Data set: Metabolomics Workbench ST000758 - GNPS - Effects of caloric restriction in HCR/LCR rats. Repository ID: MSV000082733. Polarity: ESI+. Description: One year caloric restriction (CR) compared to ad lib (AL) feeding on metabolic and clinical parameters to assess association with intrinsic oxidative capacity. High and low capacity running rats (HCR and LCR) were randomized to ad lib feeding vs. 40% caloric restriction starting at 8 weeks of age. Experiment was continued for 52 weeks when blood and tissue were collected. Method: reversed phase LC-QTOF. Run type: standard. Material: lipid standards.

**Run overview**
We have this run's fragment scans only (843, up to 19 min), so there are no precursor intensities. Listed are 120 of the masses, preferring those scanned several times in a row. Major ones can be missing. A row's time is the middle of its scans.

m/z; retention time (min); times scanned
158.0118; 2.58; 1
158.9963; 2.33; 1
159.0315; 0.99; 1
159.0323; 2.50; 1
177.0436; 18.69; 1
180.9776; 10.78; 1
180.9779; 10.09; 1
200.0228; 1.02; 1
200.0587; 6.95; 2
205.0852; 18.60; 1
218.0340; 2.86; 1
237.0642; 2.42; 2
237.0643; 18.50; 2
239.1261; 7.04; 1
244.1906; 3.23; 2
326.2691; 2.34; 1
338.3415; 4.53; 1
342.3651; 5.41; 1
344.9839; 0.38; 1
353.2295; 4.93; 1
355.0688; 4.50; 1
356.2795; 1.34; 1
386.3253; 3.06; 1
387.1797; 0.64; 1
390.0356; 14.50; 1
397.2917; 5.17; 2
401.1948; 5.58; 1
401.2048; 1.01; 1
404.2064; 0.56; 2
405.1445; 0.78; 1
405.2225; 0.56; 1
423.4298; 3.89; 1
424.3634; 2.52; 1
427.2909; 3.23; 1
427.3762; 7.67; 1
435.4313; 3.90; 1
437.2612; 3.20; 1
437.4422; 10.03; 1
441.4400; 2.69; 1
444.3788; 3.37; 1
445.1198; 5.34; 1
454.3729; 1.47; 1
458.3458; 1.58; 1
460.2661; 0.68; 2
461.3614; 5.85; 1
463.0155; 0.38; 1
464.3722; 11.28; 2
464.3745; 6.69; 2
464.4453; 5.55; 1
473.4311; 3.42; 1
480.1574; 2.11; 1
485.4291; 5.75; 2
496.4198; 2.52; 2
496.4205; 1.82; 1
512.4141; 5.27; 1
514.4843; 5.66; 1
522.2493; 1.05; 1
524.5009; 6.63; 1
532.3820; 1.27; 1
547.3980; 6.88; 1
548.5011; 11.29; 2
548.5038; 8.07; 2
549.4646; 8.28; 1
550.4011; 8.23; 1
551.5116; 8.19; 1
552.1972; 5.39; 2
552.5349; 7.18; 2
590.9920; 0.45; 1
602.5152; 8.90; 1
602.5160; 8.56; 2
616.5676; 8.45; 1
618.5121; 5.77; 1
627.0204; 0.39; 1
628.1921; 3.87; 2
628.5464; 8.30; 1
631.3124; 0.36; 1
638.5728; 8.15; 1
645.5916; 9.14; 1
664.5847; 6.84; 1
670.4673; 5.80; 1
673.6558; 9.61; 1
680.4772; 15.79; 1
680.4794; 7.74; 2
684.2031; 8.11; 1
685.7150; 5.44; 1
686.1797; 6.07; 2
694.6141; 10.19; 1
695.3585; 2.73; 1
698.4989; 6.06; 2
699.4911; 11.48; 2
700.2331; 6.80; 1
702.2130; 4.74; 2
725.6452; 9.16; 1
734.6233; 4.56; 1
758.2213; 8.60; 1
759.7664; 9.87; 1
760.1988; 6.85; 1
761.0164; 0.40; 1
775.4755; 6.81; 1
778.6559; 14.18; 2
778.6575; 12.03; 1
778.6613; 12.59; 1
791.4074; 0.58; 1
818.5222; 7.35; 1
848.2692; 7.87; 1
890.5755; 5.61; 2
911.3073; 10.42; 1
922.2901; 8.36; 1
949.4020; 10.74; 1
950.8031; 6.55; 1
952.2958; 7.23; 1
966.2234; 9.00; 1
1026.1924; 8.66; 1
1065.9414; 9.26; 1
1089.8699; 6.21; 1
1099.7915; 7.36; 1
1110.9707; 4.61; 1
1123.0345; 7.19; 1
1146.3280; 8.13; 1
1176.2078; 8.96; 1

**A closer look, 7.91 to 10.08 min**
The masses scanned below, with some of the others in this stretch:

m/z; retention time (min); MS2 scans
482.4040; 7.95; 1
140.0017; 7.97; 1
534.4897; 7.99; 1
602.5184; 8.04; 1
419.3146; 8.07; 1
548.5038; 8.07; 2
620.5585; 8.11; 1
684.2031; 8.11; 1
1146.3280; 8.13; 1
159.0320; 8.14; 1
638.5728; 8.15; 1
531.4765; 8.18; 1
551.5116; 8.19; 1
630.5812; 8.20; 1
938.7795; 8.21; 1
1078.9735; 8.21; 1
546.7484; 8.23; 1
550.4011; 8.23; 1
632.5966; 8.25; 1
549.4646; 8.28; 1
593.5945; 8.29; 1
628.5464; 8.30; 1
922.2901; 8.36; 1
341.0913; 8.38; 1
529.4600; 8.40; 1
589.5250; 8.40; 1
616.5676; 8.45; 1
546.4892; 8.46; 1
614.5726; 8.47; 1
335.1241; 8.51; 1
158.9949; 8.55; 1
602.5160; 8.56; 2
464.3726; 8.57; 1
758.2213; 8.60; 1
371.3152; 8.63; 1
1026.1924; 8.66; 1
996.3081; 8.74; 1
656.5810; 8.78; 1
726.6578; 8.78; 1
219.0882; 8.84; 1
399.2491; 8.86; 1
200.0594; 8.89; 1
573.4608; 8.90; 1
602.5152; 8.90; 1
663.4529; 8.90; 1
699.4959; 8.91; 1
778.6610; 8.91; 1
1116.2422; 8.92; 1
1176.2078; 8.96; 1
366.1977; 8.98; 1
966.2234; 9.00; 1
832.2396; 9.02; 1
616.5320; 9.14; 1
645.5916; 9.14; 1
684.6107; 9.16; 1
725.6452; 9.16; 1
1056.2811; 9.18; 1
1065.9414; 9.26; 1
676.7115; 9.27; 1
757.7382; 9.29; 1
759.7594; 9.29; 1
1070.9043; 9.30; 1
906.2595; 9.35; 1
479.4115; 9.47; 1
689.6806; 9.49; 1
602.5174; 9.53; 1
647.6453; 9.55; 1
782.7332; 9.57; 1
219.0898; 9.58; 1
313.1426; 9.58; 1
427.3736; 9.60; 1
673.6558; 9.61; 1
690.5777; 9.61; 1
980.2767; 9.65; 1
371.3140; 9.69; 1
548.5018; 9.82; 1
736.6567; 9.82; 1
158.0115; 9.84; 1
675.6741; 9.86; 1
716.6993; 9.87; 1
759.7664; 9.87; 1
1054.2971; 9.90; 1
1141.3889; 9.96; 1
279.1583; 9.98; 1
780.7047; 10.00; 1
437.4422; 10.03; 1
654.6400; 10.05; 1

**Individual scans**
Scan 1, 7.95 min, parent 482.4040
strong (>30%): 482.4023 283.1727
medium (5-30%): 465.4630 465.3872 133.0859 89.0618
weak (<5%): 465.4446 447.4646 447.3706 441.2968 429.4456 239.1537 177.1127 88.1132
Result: Tentative composition C25H56NO7+. The call may need more than this one scan.

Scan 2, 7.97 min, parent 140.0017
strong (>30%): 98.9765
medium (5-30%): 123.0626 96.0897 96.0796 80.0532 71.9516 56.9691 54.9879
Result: Likely inorganic or metal-containing ion.

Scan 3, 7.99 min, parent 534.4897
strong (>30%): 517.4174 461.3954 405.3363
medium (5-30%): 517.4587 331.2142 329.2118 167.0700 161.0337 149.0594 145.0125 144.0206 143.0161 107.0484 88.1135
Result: Likely formula C34H60O3 ([M+NH4]+, ion C34H64NO3+).

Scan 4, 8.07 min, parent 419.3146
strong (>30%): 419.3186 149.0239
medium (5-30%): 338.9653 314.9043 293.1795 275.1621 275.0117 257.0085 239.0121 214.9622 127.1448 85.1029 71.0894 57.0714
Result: Ion formula C26H43O4+; adduct and structure open.

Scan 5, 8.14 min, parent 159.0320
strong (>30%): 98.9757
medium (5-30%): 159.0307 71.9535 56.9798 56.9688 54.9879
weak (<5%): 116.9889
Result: Likely inorganic or metal-containing ion.

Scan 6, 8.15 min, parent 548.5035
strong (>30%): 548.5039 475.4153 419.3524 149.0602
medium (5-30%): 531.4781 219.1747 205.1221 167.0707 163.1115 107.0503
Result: Ion formula C35H66NO3+; adduct and structure open.
Peaks: 548.5039 C35H66NO3+ precursor; 531.4781 C35H63O3+; 475.4153 C31H55O3+; 419.3524 C27H47O3+; 219.1747 C15H23O+; 205.1221 C13H17O2+; 167.0707 C9H11O3+; 163.1115 C11H15O+; 149.0602 C9H9O2+

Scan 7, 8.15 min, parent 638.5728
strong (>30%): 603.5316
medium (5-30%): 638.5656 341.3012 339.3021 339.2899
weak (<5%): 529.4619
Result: The fragments point to diacylglycerol: DG 18:1_18:1, C39H72O5, [M+NH4]+. Double-bond positions are not determined.
Peaks: 638.5656 C39H76NO5+ precursor; 603.5316 C39H71O4+; 339.2899 C21H39O3+

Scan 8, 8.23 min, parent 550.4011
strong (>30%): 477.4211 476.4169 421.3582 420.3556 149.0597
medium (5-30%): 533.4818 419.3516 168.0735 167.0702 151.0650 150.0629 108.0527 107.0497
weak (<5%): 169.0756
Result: Precursor loses C5H7NO3 to 421.3582. Fragments with one fitting formula: 107.0497 C7H7O+.

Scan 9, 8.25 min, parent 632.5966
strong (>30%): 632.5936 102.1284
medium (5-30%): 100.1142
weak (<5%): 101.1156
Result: Formula candidates: C41H78NO3+, score 0.56. Top candidate: [M+H]+ of C41H77NO3. Fragments with one fitting formula: 102.1284 C6H16N+.

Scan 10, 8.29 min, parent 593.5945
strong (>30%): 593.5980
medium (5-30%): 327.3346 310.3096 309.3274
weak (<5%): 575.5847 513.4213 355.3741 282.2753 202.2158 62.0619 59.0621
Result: Tentative composition C38H77N2O2+. The call may need more than this one scan.
Peaks: 593.5980 C38H77N2O2+ precursor; 575.5847 C38H75N2O+; 310.3096 C20H40NO+; 309.3274 C20H41N2+; 202.2158 C12H28NO+
Ranked candidates for C38H76N2O2 [M+H]+: CCCCCCCCCCCCCCCCCC(=O)NCCNC(=O)CCCCCCCCCCCCCCCCC: 35%; something else: 65%

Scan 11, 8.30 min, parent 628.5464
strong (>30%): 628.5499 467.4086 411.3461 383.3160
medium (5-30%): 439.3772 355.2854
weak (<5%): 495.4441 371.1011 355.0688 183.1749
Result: Tentative composition C37H74NO6+.
Peaks: 628.5499 C37H74NO6+ precursor; 467.4086 C29H55O4+; 439.3772 C27H51O4+; 411.3461 C25H47O4+; 383.3160 C23H43O4+; 355.2854 C21H39O4+; 183.1749 C12H23O+

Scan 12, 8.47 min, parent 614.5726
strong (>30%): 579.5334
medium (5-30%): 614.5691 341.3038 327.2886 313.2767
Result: Tentative composition C37H76NO5+.
Peaks: 614.5691 C37H76NO5+ precursor; 579.5334 C37H71O4+; 341.3038 C21H41O3+; 327.2886 C20H39O3+

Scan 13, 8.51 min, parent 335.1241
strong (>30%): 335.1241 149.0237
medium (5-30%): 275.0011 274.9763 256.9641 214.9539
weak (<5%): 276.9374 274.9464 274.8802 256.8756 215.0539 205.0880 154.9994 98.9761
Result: Ion formula C19H20NaO4+; adduct and structure open. This ion alone may not settle the call.

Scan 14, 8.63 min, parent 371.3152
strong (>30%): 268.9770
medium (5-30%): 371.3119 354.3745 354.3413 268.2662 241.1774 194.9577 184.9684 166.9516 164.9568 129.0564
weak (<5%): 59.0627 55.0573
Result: Likely formula C22H42O4 ([M+H]+, ion C22H43O4+). Much of the strong signal is not assigned to this ion.

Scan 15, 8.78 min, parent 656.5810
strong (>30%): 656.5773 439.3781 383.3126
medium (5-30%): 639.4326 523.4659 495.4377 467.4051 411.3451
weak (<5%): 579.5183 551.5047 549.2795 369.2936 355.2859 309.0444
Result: Level 3: TG 36:0 | C39H74O6 | [M+NH4]+.
Peaks: 656.5773 C39H78NO6+ precursor; 551.5047 C35H67O4+; 439.3781 C27H51O4+; 411.3451 C25H47O4+; 355.2859 C21H39O4+

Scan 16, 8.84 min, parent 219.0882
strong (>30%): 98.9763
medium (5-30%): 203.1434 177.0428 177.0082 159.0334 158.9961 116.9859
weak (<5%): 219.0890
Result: Likely metal adduct ion.

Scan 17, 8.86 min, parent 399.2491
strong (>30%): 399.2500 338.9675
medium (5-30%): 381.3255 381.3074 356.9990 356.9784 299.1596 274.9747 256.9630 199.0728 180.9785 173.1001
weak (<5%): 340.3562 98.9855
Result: Tentative composition C18H40O7P+. A better scan would help confirm this.

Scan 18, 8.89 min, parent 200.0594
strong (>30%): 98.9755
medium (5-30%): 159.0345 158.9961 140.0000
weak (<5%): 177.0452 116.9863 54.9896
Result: Probably not a sample metabolite as such: calcium adduct ion, CaC7H14NO3+.

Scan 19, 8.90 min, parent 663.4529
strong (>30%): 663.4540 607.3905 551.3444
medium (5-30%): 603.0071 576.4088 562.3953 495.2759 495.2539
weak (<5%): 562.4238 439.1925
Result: Tentative composition C42H64O4P+. The call may need more than this one scan.

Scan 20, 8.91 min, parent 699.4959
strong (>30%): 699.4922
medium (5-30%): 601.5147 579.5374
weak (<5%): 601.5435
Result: Tentatively the lipid PA 34:0 (C37H73O8P, [M+Na]+). This ion alone may not settle the call.
Peaks: 699.4922 C37H73NaO8P+ precursor; 601.5147 C37H70NaO4+

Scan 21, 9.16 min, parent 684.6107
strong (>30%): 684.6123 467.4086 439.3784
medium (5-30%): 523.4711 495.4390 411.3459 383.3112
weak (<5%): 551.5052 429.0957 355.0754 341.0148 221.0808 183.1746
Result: triacylglycerol; TG 38:0; C41H78O6; [M+NH4]+.
Peaks: 684.6123 C41H82NO6+ precursor; 551.5052 C35H67O4+; 523.4711 C33H63O4+; 495.4390 C31H59O4+; 467.4086 C29H55O4+; 439.3784 C27H51O4+; 411.3459 C25H47O4+

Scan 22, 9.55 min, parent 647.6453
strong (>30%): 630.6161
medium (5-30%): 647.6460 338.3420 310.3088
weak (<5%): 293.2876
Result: Tentative composition C42H83N2O2+.
Peaks: 647.6460 C42H83N2O2+ precursor; 630.6161 C42H80NO2+; 338.3420 C22H44NO+; 310.3088 C20H40NO+

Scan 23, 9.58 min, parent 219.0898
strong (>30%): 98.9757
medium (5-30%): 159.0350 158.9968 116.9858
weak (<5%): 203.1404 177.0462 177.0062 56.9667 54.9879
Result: Likely metal adduct ion.

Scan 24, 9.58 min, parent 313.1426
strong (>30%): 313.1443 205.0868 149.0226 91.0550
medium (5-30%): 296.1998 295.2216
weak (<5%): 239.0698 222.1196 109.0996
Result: Likely Benzyl butyl phthalate, CCCCOC(=O)c1ccccc1C(=O)OCc1ccccc1 or a close isomer (C19H20O4, [M+H]+).
Peaks: 313.1443 C19H21O4+ precursor; 205.0868 C12H13O3+; 149.0226 C8H5O3+; 91.0550 C7H7+
Ranked candidates for C19H20O4 [M+H]+: Benzyl butyl phthalate, CCCCOC(=O)c1ccccc1C(=O)OCc1ccccc1: 44%; something else: 56%

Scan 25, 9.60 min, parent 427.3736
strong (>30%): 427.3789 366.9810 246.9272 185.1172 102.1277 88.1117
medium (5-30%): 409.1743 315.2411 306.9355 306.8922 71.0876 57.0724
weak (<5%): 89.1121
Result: Fragments with one fitting formula: 102.1277 C6H16N+, 88.1117 C5H14N+.

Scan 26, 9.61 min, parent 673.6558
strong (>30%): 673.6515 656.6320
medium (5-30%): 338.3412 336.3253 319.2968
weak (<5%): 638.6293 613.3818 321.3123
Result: Formula candidates: C42H86N2NaO2+, score 0.09; C39H85N4O4+, score 0.08. Precursor loses NH3 to 656.6320.

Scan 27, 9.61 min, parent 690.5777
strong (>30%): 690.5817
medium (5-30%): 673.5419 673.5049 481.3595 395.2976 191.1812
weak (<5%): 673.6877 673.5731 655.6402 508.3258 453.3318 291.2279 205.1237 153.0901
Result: No annotation.

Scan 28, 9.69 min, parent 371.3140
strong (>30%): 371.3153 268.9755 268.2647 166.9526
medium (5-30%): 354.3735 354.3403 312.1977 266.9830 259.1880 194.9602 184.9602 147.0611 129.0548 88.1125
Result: Ion formula C22H43O4+; adduct and structure open. A better scan would help confirm this.

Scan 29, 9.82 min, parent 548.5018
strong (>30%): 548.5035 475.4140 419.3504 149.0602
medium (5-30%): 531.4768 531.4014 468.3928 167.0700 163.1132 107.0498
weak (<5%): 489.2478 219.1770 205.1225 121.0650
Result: Likely Irganox 1076, CCCCCCCCCCCCCCCCCCOC(=O)CCc1cc(C(C)(C)C)c(O)c(C(C)(C)C)c1 or a close isomer (C35H62O3, [M+NH4]+).
Peaks: 548.5035 C35H66NO3+ precursor; 531.4768 C35H63O3+; 475.4140 C31H55O3+; 419.3504 C27H47O3+; 205.1225 C13H17O2+; 167.0700 C9H11O3+; 149.0602 C9H9O2+; 121.0650 C8H9O+; 107.0498 C7H7O+
Ranked candidates for C35H62O3 [M+NH4]+: Irganox 1076, CCCCCCCCCCCCCCCCCCOC(=O)CCc1cc(C(C)(C)C)c(O)c(C(C)(C)C)c1: 38%; octadecyl 3-(2,3-ditert-butyl-4-hydroxyphenyl)propanoate, CCCCCCCCCCCCCCCCCCOC(=O)CCc1ccc(O)c(C(C)(C)C)c1C(C)(C)C: 3%; something else: 59%

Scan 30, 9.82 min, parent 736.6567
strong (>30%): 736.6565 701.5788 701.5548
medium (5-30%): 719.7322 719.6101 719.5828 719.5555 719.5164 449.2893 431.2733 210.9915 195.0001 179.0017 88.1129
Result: Fragments with one fitting formula: 88.1129 C5H14N+.

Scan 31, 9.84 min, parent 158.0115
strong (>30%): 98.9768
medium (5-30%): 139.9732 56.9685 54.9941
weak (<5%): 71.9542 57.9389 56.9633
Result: Likely inorganic or metal-containing ion.

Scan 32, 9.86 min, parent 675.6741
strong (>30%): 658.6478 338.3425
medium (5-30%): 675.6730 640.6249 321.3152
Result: Formula only (level 4): ion C44H87N2O2+; adduct uncertain.
Peaks: 675.6730 C44H87N2O2+ precursor; 658.6478 C44H84NO2+; 338.3425 C22H44NO+; 321.3152 C22H41O+

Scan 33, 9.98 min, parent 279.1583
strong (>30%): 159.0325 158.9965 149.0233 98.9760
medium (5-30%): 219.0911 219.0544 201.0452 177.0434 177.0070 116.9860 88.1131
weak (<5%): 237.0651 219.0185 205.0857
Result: Probably not a sample metabolite as such: calcium adduct ion, CaC10H27N2O4+.

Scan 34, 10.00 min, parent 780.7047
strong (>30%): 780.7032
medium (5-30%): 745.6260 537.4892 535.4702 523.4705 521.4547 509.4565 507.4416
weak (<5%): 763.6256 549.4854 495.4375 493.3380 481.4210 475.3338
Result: [M+NH4]+ of TG 45:1, C48H90O6 (rule-based lipid annotation).
Peaks: 780.7032 C48H94NO6+ precursor; 549.4854 C35H65O4+; 537.4892 C34H65O4+; 535.4702 C34H63O4+; 523.4705 C33H63O4+; 521.4547 C33H61O4+; 509.4565 C32H61O4+; 507.4416 C32H59O4+

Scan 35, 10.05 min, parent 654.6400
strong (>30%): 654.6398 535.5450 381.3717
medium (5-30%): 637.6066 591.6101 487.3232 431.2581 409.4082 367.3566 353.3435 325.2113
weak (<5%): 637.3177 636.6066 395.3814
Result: Likely formula C41H80O4 ([M+NH4]+, ion C41H84NO4+).
Peaks: 654.6398 C41H84NO4+ precursor; 591.6101 C40H79O2+; 535.5450 C36H71O2+; 381.3717 C25H49O2+; 367.3566 C24H47O2+; 353.3435 C23H45O2+

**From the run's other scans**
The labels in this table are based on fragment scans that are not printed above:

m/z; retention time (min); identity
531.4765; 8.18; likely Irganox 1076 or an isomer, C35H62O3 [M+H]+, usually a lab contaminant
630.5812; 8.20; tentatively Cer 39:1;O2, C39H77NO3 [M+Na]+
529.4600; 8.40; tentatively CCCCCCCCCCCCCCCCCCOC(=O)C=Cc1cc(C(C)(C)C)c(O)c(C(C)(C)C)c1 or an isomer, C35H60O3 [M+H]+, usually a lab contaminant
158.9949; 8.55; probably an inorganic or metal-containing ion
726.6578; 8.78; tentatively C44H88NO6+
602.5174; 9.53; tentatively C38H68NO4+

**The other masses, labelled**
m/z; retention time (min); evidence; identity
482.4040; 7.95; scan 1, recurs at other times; tentatively C25H56NO7+ (perhaps background, or a peak's tail)
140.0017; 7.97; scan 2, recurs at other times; probably an inorganic or metal-containing ion (perhaps background, or a peak's tail)
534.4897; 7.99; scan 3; probably C34H60O3 [M+NH4]+
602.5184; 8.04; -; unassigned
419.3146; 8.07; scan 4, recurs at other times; probably C26H43O4+ (perhaps background, or a peak's tail)
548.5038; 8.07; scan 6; C35H66NO3+
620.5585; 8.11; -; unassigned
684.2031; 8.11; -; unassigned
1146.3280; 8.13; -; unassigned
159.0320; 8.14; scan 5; probably an inorganic or metal-containing ion
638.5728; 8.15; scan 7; DG 18:1_18:1, C39H72O5 [M+NH4]+
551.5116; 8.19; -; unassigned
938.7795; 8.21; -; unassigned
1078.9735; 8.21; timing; probably [2M+NH4]+ of the molecule that gives 531.4765 (likely Irganox 1076 or an isomer), usually a lab contaminant
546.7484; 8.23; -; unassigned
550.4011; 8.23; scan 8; unassigned
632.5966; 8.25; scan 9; unassigned
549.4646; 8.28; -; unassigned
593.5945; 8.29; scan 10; tentatively C38H77N2O2+
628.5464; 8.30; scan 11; tentatively C37H74NO6+
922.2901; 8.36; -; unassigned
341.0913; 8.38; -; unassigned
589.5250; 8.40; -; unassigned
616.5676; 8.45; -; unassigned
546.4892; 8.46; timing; probably [M+NH4]+ of the molecule that gives 529.4600 (C35H60O3), usually a lab contaminant
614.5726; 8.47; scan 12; tentatively C37H76NO5+
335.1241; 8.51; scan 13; probably C19H20NaO4+
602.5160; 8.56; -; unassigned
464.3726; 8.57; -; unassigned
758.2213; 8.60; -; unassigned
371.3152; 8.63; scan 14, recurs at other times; probably C22H42O4 [M+H]+ (the spectrum may be mixed) (perhaps background, or a peak's tail)
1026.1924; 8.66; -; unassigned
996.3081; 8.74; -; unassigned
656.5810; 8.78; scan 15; TG 36:0, C39H74O6 [M+NH4]+
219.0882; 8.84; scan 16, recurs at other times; probably a metal adduct ion (perhaps background, or a peak's tail)
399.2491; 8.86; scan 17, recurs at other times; tentatively C18H40O7P+ (perhaps background, or a peak's tail)
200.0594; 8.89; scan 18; probably a calcium adduct ion
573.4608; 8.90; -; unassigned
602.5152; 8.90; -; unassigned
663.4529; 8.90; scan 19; tentatively C42H64O4P+
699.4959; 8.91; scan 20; tentatively PA 34:0, C37H73O8P [M+Na]+
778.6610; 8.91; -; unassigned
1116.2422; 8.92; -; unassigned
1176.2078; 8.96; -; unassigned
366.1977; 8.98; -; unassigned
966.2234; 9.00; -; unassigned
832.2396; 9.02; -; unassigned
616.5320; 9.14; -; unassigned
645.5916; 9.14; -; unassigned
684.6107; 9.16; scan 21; TG 38:0, C41H78O6 [M+NH4]+
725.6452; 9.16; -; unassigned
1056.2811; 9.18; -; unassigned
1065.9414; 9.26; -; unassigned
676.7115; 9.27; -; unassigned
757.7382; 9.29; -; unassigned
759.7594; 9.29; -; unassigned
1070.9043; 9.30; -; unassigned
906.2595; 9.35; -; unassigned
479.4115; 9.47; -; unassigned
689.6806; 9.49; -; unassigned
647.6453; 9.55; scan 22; tentatively C42H83N2O2+
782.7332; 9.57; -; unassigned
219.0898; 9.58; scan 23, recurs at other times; probably a metal adduct ion (perhaps background, or a peak's tail)
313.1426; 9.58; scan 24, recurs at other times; likely Benzyl butyl phthalate or an isomer, C19H20O4 [M+H]+, usually a lab contaminant (perhaps background, or a peak's tail)
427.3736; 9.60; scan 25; unassigned
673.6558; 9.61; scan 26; unassigned
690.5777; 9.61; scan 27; unassigned
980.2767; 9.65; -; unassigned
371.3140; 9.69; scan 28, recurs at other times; probably C22H43O4+ (perhaps background, or a peak's tail)
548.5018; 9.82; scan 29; likely Irganox 1076 or an isomer, C35H62O3 [M+NH4]+, usually a lab contaminant
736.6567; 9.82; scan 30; unassigned
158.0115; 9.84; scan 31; probably an inorganic or metal-containing ion
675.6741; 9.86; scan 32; C44H87N2O2+
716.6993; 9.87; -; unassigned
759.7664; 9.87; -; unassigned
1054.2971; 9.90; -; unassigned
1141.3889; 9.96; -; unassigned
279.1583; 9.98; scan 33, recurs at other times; probably a calcium adduct ion (perhaps background, or a peak's tail)
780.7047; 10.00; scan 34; TG 45:1, C48H90O6 [M+NH4]+
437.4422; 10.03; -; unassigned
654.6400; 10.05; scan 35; probably C41H80O4 [M+NH4]+

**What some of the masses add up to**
- At 8.18 min, 2 masses probably come from one molecule, likely Irganox 1076 or an isomer (C35H62O3), usually a lab contaminant: 531.4765 [M+H]+ and 1078.9735 [2M+NH4]+.
- At 8.40 min, 2 masses probably come from one molecule, tentatively CCCCCCCCCCCCCCCCCCOC(=O)C=Cc1cc(C(C)(C)C)c(O)c(C(C)(C)C)c1 or an isomer (C35H60O3), usually a lab contaminant: 529.4600 [M+H]+ and 546.4892 [M+NH4]+.